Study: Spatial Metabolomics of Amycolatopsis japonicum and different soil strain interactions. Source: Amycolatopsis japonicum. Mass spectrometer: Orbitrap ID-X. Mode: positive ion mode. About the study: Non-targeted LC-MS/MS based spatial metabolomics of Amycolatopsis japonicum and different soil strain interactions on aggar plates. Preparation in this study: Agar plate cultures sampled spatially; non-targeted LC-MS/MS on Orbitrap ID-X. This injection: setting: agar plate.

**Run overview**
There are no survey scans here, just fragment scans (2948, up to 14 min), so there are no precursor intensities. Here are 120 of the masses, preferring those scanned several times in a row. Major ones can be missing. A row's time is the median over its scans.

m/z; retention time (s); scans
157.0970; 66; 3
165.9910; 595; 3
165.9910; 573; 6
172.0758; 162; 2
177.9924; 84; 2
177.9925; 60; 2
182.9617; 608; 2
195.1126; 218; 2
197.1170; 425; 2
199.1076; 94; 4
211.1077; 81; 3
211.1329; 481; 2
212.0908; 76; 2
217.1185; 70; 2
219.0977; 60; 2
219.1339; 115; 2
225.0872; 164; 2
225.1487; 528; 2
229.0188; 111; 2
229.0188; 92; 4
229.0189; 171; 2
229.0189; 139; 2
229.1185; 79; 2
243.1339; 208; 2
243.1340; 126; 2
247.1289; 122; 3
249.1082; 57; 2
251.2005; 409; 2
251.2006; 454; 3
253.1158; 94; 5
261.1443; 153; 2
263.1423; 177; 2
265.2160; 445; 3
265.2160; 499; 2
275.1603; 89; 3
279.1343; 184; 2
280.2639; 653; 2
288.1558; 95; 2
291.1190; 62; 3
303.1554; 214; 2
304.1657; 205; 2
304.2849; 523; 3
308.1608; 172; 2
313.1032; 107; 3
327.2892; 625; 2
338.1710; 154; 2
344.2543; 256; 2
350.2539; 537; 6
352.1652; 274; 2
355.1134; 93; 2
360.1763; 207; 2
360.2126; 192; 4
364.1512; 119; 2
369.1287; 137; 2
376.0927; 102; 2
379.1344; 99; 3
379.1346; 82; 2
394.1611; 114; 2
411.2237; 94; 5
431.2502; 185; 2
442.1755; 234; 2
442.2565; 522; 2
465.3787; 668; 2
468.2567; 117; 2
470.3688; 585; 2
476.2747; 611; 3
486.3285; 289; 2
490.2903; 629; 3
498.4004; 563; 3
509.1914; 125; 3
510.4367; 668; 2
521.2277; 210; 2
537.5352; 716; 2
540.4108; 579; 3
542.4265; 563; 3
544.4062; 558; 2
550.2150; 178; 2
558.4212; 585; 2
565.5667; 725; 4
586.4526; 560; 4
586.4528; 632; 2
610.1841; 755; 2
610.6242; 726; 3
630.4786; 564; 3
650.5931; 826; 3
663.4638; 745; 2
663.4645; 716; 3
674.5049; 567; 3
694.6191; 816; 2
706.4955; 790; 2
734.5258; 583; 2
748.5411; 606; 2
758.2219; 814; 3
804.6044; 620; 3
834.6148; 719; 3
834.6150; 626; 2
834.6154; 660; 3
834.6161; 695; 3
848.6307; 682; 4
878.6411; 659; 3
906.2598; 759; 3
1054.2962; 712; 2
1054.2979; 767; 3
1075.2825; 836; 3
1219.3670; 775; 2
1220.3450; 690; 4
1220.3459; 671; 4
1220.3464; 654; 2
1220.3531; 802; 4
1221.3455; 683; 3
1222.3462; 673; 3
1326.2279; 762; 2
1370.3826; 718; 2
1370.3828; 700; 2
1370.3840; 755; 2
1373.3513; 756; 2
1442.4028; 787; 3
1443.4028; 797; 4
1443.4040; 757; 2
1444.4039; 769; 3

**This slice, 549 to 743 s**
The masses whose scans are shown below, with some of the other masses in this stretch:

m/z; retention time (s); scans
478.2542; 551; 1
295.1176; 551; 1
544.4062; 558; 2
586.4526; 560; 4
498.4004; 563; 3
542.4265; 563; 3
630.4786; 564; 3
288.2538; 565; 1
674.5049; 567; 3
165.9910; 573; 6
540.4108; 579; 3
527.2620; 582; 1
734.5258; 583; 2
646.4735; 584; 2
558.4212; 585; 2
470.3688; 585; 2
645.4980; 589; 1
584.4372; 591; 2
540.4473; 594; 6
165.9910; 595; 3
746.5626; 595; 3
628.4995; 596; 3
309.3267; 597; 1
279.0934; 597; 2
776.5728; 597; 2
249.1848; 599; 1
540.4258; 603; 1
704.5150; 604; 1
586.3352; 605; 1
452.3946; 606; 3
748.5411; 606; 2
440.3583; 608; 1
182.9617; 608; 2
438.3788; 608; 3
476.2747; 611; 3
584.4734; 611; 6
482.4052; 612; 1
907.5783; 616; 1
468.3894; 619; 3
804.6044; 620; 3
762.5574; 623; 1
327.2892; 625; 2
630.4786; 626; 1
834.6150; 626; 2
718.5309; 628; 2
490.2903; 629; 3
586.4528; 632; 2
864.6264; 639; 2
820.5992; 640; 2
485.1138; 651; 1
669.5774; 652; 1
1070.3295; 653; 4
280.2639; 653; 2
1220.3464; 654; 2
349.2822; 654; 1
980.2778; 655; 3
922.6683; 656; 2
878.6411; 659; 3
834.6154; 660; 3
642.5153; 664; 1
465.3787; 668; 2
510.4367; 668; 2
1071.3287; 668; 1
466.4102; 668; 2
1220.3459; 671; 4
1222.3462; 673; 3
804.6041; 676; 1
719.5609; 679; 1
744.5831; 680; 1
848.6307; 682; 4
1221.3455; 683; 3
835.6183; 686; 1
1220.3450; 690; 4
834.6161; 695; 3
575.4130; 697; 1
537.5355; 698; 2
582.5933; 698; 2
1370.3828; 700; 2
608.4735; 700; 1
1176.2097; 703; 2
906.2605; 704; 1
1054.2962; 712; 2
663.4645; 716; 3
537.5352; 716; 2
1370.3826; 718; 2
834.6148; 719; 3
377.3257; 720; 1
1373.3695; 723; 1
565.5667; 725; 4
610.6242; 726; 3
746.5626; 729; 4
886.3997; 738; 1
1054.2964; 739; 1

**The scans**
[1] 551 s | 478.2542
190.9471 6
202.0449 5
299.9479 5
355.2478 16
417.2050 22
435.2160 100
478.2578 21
The ion is C20H42NNaO8P+. Another ion of the same compound would help confirm this.

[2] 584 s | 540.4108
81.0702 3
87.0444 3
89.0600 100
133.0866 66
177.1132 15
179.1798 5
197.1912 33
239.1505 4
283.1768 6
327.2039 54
C27H58NO9+; most likely C27H54O9 as [M+NH4]+. No structure assigned. A better scan would help confirm this. Confidence 0.92.
Peak assignments: m/z 89.0600 C4H9O2+; m/z 133.0866 C6H13O3+; m/z 179.1798 C13H23+
Ranked candidates for C27H54O9 [M+NH4]+: CCCCCCCCCCCCCOCCOCCOCCOCCOCCOCCOCC(=O)O: 0.25; CCCCCCCCCCCCCOC(=O)COCCOCCOCCOCCOCCOCCO (in silico): 0.03; none of these: 0.72

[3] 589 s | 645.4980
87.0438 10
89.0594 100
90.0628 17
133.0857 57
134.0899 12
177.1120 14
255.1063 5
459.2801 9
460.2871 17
C32H70NO11+; most likely C32H66O11 as [M+NH4]+. No structure assigned. What was isolated is the M+1 isotope of that ion. Confidence 0.84.

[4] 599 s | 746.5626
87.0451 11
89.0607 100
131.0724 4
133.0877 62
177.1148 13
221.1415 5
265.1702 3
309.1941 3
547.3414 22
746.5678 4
Ion formula probably C37H80NO13+.

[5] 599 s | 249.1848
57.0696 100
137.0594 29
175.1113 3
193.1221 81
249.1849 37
Likely 3',5'-Bis(tert-butyl)-4'-hydroxyacetophenone, CC(=O)c1cc(C(C)(C)C)c(O)c(C(C)(C)C)c1 (C16H24O2, [M+H]+). Confidence 0.76.
Peak assignments: m/z 57.0696 C4H9+ (piece *C(C)(C)C); m/z 137.0594 C8H9O2+; m/z 193.1221 C12H17O2+ (piece *c1cc(C(C)=O)cc(C(C)(C)C)c1O); m/z 249.1849 C16H25O2+ precursor
Ranked candidates for C16H24O2 [M+H]+: 3',5'-Bis(tert-butyl)-4'-hydroxyacetophenone, CC(=O)c1cc(C(C)(C)C)c(O)c(C(C)(C)C)c1: 0.76; 1-(3,5-ditert-butyl-2-hydroxyphenyl)ethanone, CC(=O)c1cc(C(C)(C)C)cc(C(C)(C)C)c1O: 0.03; 7-tert-butyl-2,2,8-trimethyl-3,4-dihydrochromen-6-ol, Cc1c2c(cc(O)c1C(C)(C)C)CCC(C)(C)O2: 0.03; none of these: 0.18

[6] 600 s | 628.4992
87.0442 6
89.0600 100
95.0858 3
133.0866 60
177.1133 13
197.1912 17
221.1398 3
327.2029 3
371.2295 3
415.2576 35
[M+NH4]+ of C32H66O10; a weak lead is CCCCCCCCCCCCCCOCCOCCOCCOCCOCCOCCOCCOCCOCCO or something close to it. Confidence 0.64. Likely class: Organooxygen compounds.
Peak assignments: m/z 87.0442 C4H7O2+; m/z 89.0600 C4H9O2+; m/z 133.0866 C6H13O3+

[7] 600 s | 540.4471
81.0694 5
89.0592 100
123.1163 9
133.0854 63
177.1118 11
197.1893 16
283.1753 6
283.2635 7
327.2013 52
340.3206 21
[M+NH4]+ of C28H58O8; a weak lead is CCCCCCCCCCCCCCOCCOCCOCCOCCOCCOCCOCCO or something close to it. Confidence 0.52.
Peak assignments: m/z 81.0694 C6H9+; m/z 123.1163 C9H15+; m/z 197.1893 C13H25O+; m/z 283.1753 C12H27O7+; m/z 283.2635 C18H35O2+; m/z 327.2013 C14H31O8+

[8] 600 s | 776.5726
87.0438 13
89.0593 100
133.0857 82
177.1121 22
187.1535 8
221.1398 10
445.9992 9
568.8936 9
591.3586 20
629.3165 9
Ion formula probably C38H82NO14+. Confidence 0.50. Likely class: Organooxygen compounds.
Peak assignments: m/z 87.0438 C4H7O2+; m/z 89.0593 C4H9O2+; m/z 133.0857 C6H13O3+; m/z 177.1121 C8H17O4+; m/z 591.3586 C26H55O14+
Ranked candidates for C38H78O14 [M+NH4]+: CCCCCCCCCCCCOCCOCCOCCOCCOCCOCCOCCOCCOCCOCCOCCOCCOCCO: 0.42; none of these: 0.58

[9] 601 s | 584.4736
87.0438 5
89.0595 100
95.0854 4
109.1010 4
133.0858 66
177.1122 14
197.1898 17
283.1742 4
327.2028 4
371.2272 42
[M+NH4]+ of C30H62O9; a weak lead is CCCCCCCCCCCCCCOCCOCCOCCOCCOCCOCCOCCOCCO or something close to it. Confidence 0.58.
Peak assignments: m/z 87.0438 C4H7O2+; m/z 89.0595 C4H9O2+; m/z 109.1010 C8H13+; m/z 133.0858 C6H13O3+; m/z 177.1122 C8H17O4+; m/z 197.1898 C13H25O+; m/z 283.1742 C12H27O7+; m/z 371.2272 C16H35O9+

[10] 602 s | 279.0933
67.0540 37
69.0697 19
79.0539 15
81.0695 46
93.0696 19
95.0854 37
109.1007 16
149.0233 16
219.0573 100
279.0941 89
The ion is C18H16OP+.

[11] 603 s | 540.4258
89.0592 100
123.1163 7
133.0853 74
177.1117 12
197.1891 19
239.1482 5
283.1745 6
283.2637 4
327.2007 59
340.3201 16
Ion formula probably C31H58NO6+. Confidence 0.86.
Peak assignments: m/z 123.1163 C9H15+; m/z 197.1891 C13H25O+; m/z 239.1482 C10H23O6+; m/z 340.3201 C21H42NO2+

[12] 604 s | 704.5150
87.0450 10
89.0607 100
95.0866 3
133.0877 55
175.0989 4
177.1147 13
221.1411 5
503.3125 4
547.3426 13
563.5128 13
Ion formula probably C34H74NO13+.

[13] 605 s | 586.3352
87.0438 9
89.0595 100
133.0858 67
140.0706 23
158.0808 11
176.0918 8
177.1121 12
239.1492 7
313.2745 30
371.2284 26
Ion formula probably C26H53NO11P+. Another ion of the same compound would help confirm this. Confidence 0.69.
Peak assignments: m/z 87.0438 C4H7O2+; m/z 89.0595 C4H9O2+; m/z 133.0858 C6H13O3+; m/z 140.0706 C7H10NO2+; m/z 158.0808 C7H12NO3+; m/z 176.0918 C7H14NO4+; m/z 177.1121 C8H17O4+; m/z 239.1492 C10H23O6+; m/z 371.2284 C19H33NO6+•

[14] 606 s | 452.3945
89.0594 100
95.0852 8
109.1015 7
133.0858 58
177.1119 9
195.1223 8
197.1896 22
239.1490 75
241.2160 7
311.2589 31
Likely CCCCCCCCCCCCCCOCCOCCOCCOCCOCCO or a close isomer (C24H50O6, [M+NH4]+). Confidence 0.72.
Peak assignments: m/z 95.0852 C7H11+; m/z 109.1015 C8H13+; m/z 195.1223 C8H19O5+; m/z 197.1896 C13H25O+; m/z 239.1490 C10H23O6+; m/z 241.2160 C15H29O2+

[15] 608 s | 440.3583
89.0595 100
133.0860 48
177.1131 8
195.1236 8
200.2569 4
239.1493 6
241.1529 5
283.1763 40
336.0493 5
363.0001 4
C22H50NO7+; most likely C22H46O7 as [M+NH4]+. No structure assigned. A better scan would help confirm this. Confidence 0.91.
Peak assignments: m/z 89.0595 C4H9O2+; m/z 133.0860 C6H13O3+; m/z 239.1493 C10H23O6+
Ranked candidates for C22H46O7 [M+NH4]+: CCCCCCCCC(C)OCCOCCOCCOCCOCCOCCO (in silico): 0.08; CCCCCCCCCCOCCOCCOCCOCCOCCOCCO: 0.07; CCCCCCC(CCC)OCCOCCOCCOCCOCCOCCO: 0.04; CCCCCC(CCCC)OCCOCCOCCOCCOCCOCCO: 0.03; none of these: 0.78

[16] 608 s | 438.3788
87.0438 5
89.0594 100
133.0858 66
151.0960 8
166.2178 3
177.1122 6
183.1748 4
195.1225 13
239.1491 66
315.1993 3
C23H52NO6+; most likely C23H48O6 as [M+NH4]+. No structure assigned. Confidence 0.89.
Peak assignments: m/z 87.0438 C4H7O2+; m/z 151.0960 C6H15O4+; m/z 183.1748 C12H23O+; m/z 195.1225 C8H19O5+; m/z 239.1491 C10H23O6+
Ranked candidates for C23H48O6 [M+NH4]+: 2-[2-[2-[2-(2-tridecoxyethoxy)ethoxy]ethoxy]ethoxy]ethanol, CCCCCCCCCCCCCOCCOCCOCCOCCOCCO: 0.13; CCCCCCCCCCCC(C)OCCOCCOCCOCCOCCO (in silico): 0.08; CCCCCCCC(CCCCC)OCCOCCOCCOCCOCCO: 0.03; none of these: 0.76

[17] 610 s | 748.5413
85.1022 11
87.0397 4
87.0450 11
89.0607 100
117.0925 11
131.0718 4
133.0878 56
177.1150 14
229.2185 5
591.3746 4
Ion formula probably C36H78NO14+.

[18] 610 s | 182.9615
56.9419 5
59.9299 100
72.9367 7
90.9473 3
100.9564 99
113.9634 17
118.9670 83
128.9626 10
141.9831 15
Reads as inorganic or metal-containing ion. Confidence 0.80.

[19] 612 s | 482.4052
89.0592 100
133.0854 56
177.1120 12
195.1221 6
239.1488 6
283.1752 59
C25H56NO7+; most likely C25H52O7 as [M+NH4]+. No structure assigned. Confidence 0.89. Likely class: Organooxygen compounds.
Peak assignments: m/z 195.1221 C8H19O5+; m/z 239.1488 C10H23O6+; m/z 283.1752 C12H27O7+
Ranked candidates for C25H52O7 [M+NH4]+: CCCCCCCCCCCCCOCCOCCOCCOCCOCCOCCO: 0.27; CCCCCCCCCCCC(C)OCCOCCOCCOCCOCCOCCO (in silico): 0.08; none of these: 0.65

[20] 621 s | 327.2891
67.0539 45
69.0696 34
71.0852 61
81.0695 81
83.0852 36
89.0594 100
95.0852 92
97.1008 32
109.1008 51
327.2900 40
A weak lead: MG 17:0, C20H40O4, [M+H-H2O]+. Confidence 0.59.
Peak assignments: m/z 67.0539 C5H7+; m/z 69.0696 C5H9+; m/z 71.0852 C5H11+; m/z 81.0695 C6H9+; m/z 83.0852 C6H11+; m/z 95.0852 C7H11+; m/z 97.1008 C7H13+; m/z 109.1008 C8H13+; m/z 327.2900 C20H39O3+ precursor

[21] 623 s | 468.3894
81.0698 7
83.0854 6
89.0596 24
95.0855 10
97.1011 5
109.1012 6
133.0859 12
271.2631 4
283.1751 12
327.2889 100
Ion formula probably C24H54NO7+. Some main peaks are unassigned, so the spectrum may be mixed.

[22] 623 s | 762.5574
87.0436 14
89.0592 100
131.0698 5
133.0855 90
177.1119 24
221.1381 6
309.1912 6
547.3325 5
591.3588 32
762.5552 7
Ion formula probably C37H80NO14+. Confidence 0.62.
Peak assignments: m/z 87.0436 C4H7O2+; m/z 89.0592 C4H9O2+; m/z 131.0698 C6H11O3+; m/z 133.0855 C6H13O3+; m/z 177.1119 C8H17O4+; m/z 221.1381 C10H21O5+; m/z 309.1912 C14H29O7+; m/z 547.3325 C24H51O13+; m/z 591.3588 C26H55O14+; m/z 762.5552 C37H80NO14+ precursor
Ranked candidates for C37H76O14 [M+NH4]+: CCCCCCCCCCCOCCOCCOCCOCCOCCOCCOCCOCCOCCOCCOCCOCCOCCO: 0.49; none of these: 0.51

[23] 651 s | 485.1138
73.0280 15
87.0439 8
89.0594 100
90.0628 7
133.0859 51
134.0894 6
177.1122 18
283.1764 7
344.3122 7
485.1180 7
Candidate ion formulas, none certain: C17H25O16+ 0.84. Top candidate: [M+H]+ of C17H24O16. Assuming C17H25O16+: assigned ions: 177.1122 C8H17O4+, 133.0859 C6H13O3+, 89.0594 C4H9O2+, 87.0439 C4H7O2+, 73.0280 C3H5O2+.

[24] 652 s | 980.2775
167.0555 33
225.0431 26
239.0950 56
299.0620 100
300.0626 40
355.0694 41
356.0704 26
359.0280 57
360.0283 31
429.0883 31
Reads as siloxane background ion. Confidence 0.95.

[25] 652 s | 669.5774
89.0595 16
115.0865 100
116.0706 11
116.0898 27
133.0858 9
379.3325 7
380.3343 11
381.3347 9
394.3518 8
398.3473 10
Ion formula probably C39H77N2O6+. Confidence 0.82.
Peak assignments: m/z 115.0865 C5H11N2O+; m/z 116.0706 C5H10NO2+; m/z 381.3347 C24H45O3+

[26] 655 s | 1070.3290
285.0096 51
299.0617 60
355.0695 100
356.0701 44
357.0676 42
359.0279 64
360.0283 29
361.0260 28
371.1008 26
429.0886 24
Reads as siloxane background ion. Confidence 0.95.

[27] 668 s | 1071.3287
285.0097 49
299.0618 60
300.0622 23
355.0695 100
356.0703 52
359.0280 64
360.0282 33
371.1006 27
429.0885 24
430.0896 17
Reads as siloxane background ion. Confidence 0.95.

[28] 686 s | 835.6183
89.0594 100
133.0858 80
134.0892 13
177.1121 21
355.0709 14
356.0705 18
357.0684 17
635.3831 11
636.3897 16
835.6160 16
Ion formula probably C41H88NO15+. What was isolated is the M+1 isotope of that ion. Confidence 0.67.

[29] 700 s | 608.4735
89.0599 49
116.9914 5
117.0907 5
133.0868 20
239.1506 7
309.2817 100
Low-mass fragments fit 117.0907 C6H13O2+, 89.0599 C4H9O2+.

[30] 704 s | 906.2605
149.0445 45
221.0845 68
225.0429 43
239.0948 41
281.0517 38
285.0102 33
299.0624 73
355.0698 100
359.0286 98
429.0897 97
Low-mass fragments fit 149.0445 C5H9O5+.

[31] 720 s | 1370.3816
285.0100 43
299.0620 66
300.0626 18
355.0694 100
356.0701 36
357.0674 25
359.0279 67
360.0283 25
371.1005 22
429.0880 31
Reads as siloxane background ion. Confidence 0.95.

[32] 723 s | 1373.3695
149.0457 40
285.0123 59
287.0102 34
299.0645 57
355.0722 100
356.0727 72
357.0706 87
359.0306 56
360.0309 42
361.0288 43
Low-mass fragments fit 149.0457 C6H5N4O+.

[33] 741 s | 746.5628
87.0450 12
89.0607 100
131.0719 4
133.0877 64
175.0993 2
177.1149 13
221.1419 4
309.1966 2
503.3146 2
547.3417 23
Ion formula probably C37H80NO13+.

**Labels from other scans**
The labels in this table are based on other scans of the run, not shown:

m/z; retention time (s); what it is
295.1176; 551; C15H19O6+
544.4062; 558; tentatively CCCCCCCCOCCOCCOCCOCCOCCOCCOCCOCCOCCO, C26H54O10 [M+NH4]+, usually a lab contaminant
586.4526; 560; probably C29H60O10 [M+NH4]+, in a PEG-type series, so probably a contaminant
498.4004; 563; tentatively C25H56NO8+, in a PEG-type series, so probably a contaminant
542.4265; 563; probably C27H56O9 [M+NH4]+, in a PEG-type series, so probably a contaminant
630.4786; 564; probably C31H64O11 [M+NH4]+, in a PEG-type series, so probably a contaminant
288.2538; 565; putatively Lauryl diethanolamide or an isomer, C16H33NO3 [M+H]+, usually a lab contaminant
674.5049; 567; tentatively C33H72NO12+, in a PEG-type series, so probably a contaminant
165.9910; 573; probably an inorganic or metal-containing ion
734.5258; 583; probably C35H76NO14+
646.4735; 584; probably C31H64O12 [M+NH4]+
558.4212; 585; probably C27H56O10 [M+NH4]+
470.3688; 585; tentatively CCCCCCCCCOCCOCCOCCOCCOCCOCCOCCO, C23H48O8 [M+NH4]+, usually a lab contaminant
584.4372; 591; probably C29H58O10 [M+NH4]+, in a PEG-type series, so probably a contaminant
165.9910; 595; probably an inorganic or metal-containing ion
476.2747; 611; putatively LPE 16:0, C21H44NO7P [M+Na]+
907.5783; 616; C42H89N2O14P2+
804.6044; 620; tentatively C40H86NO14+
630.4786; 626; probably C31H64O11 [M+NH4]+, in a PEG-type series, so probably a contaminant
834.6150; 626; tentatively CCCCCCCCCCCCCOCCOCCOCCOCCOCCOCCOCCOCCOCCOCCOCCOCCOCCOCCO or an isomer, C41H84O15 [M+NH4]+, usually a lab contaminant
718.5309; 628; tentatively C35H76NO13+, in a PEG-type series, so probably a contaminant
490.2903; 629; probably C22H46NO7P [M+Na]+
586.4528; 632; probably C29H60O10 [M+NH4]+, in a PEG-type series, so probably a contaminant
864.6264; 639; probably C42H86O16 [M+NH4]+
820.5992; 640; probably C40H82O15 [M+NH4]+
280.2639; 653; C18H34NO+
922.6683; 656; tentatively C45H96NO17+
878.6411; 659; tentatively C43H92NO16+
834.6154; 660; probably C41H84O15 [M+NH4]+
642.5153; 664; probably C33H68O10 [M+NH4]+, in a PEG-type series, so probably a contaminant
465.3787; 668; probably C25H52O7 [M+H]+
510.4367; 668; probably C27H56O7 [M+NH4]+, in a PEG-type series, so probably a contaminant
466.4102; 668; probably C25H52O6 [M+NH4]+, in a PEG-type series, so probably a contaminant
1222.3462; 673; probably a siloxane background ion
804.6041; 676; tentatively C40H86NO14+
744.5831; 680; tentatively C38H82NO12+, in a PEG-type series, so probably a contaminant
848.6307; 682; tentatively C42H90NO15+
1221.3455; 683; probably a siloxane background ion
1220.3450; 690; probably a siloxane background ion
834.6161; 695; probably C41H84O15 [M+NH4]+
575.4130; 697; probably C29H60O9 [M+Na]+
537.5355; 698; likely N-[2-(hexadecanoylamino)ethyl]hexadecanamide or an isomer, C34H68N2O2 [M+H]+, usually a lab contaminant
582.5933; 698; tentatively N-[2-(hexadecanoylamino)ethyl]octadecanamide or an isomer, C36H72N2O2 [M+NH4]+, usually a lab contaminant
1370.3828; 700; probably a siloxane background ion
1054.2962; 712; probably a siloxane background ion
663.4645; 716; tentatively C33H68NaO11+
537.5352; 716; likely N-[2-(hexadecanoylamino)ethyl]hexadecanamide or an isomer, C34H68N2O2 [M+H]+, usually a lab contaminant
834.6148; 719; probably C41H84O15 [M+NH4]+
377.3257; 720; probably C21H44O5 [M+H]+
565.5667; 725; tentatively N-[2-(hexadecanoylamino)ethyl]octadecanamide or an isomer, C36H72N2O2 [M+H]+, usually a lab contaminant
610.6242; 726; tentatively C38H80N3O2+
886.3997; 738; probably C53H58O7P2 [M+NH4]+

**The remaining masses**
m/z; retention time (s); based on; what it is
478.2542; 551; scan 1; probably C20H42NNaO8P+
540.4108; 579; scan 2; probably C27H54O9 [M+NH4]+, in a PEG-type series, so probably a contaminant
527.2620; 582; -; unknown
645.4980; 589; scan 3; perhaps an isotope peak of C32H70NO11+
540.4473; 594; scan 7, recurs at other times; tentatively CCCCCCCCCCCCCCOCCOCCOCCOCCOCCOCCOCCO or an isomer, C28H58O8 [M+NH4]+, usually a lab contaminant (perhaps background, or a peak's tail)
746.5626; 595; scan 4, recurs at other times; tentatively C37H80NO13+ (perhaps background, or a peak's tail)
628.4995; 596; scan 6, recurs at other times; tentatively CCCCCCCCCCCCCCOCCOCCOCCOCCOCCOCCOCCOCCOCCO or an isomer, C32H66O10 [M+NH4]+, usually a lab contaminant (perhaps background, or a peak's tail)
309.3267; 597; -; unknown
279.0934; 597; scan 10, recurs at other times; probably C18H16OP+ (perhaps background, or a peak's tail)
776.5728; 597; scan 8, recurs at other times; tentatively C38H82NO14+ (perhaps background, or a peak's tail)
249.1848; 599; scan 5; likely 3',5'-Bis(tert-butyl)-4'-hydroxyacetophenone, C16H24O2 [M+H]+, usually a lab contaminant
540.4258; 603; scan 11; tentatively C31H58NO6+
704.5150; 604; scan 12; tentatively C34H74NO13+
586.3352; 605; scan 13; tentatively C26H53NO11P+
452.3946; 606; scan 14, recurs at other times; likely CCCCCCCCCCCCCCOCCOCCOCCOCCOCCO or an isomer, C24H50O6 [M+NH4]+, usually a lab contaminant (perhaps background, or a peak's tail)
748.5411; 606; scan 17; tentatively C36H78NO14+
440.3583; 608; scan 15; probably C22H46O7 [M+NH4]+
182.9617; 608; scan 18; probably an inorganic or metal-containing ion
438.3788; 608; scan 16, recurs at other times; probably C23H48O6 [M+NH4]+ (perhaps background, or a peak's tail)
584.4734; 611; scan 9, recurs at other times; tentatively CCCCCCCCCCCCCCOCCOCCOCCOCCOCCOCCOCCOCCO or an isomer, C30H62O9 [M+NH4]+, usually a lab contaminant (perhaps background, or a peak's tail)
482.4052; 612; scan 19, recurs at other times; probably C25H52O7 [M+NH4]+ (perhaps background, or a peak's tail)
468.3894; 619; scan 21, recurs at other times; tentatively C24H54NO7+ (the spectrum may be mixed) (perhaps background, or a peak's tail)
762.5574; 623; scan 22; tentatively C37H80NO14+, in a PEG-type series, so probably a contaminant
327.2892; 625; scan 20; tentatively MG 17:0, C20H40O4 [M+H-H2O]+
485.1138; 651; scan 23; unknown
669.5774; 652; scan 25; tentatively C39H77N2O6+
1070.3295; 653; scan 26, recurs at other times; probably a siloxane background ion (perhaps background, or a peak's tail)
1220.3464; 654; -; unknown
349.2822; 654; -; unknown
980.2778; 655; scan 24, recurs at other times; probably a siloxane background ion (perhaps background, or a peak's tail)
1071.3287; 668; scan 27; probably a siloxane background ion
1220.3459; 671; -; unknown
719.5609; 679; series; probably a PEG-type polymer or detergent, in a series with steps of C2H4O
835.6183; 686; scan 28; perhaps an isotope peak of C41H88NO15+
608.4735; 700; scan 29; unknown
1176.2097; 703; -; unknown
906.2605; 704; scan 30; unknown
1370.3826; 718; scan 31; probably a siloxane background ion
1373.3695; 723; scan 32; unknown
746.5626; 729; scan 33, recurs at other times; tentatively C37H80NO13+ (perhaps background, or a peak's tail)
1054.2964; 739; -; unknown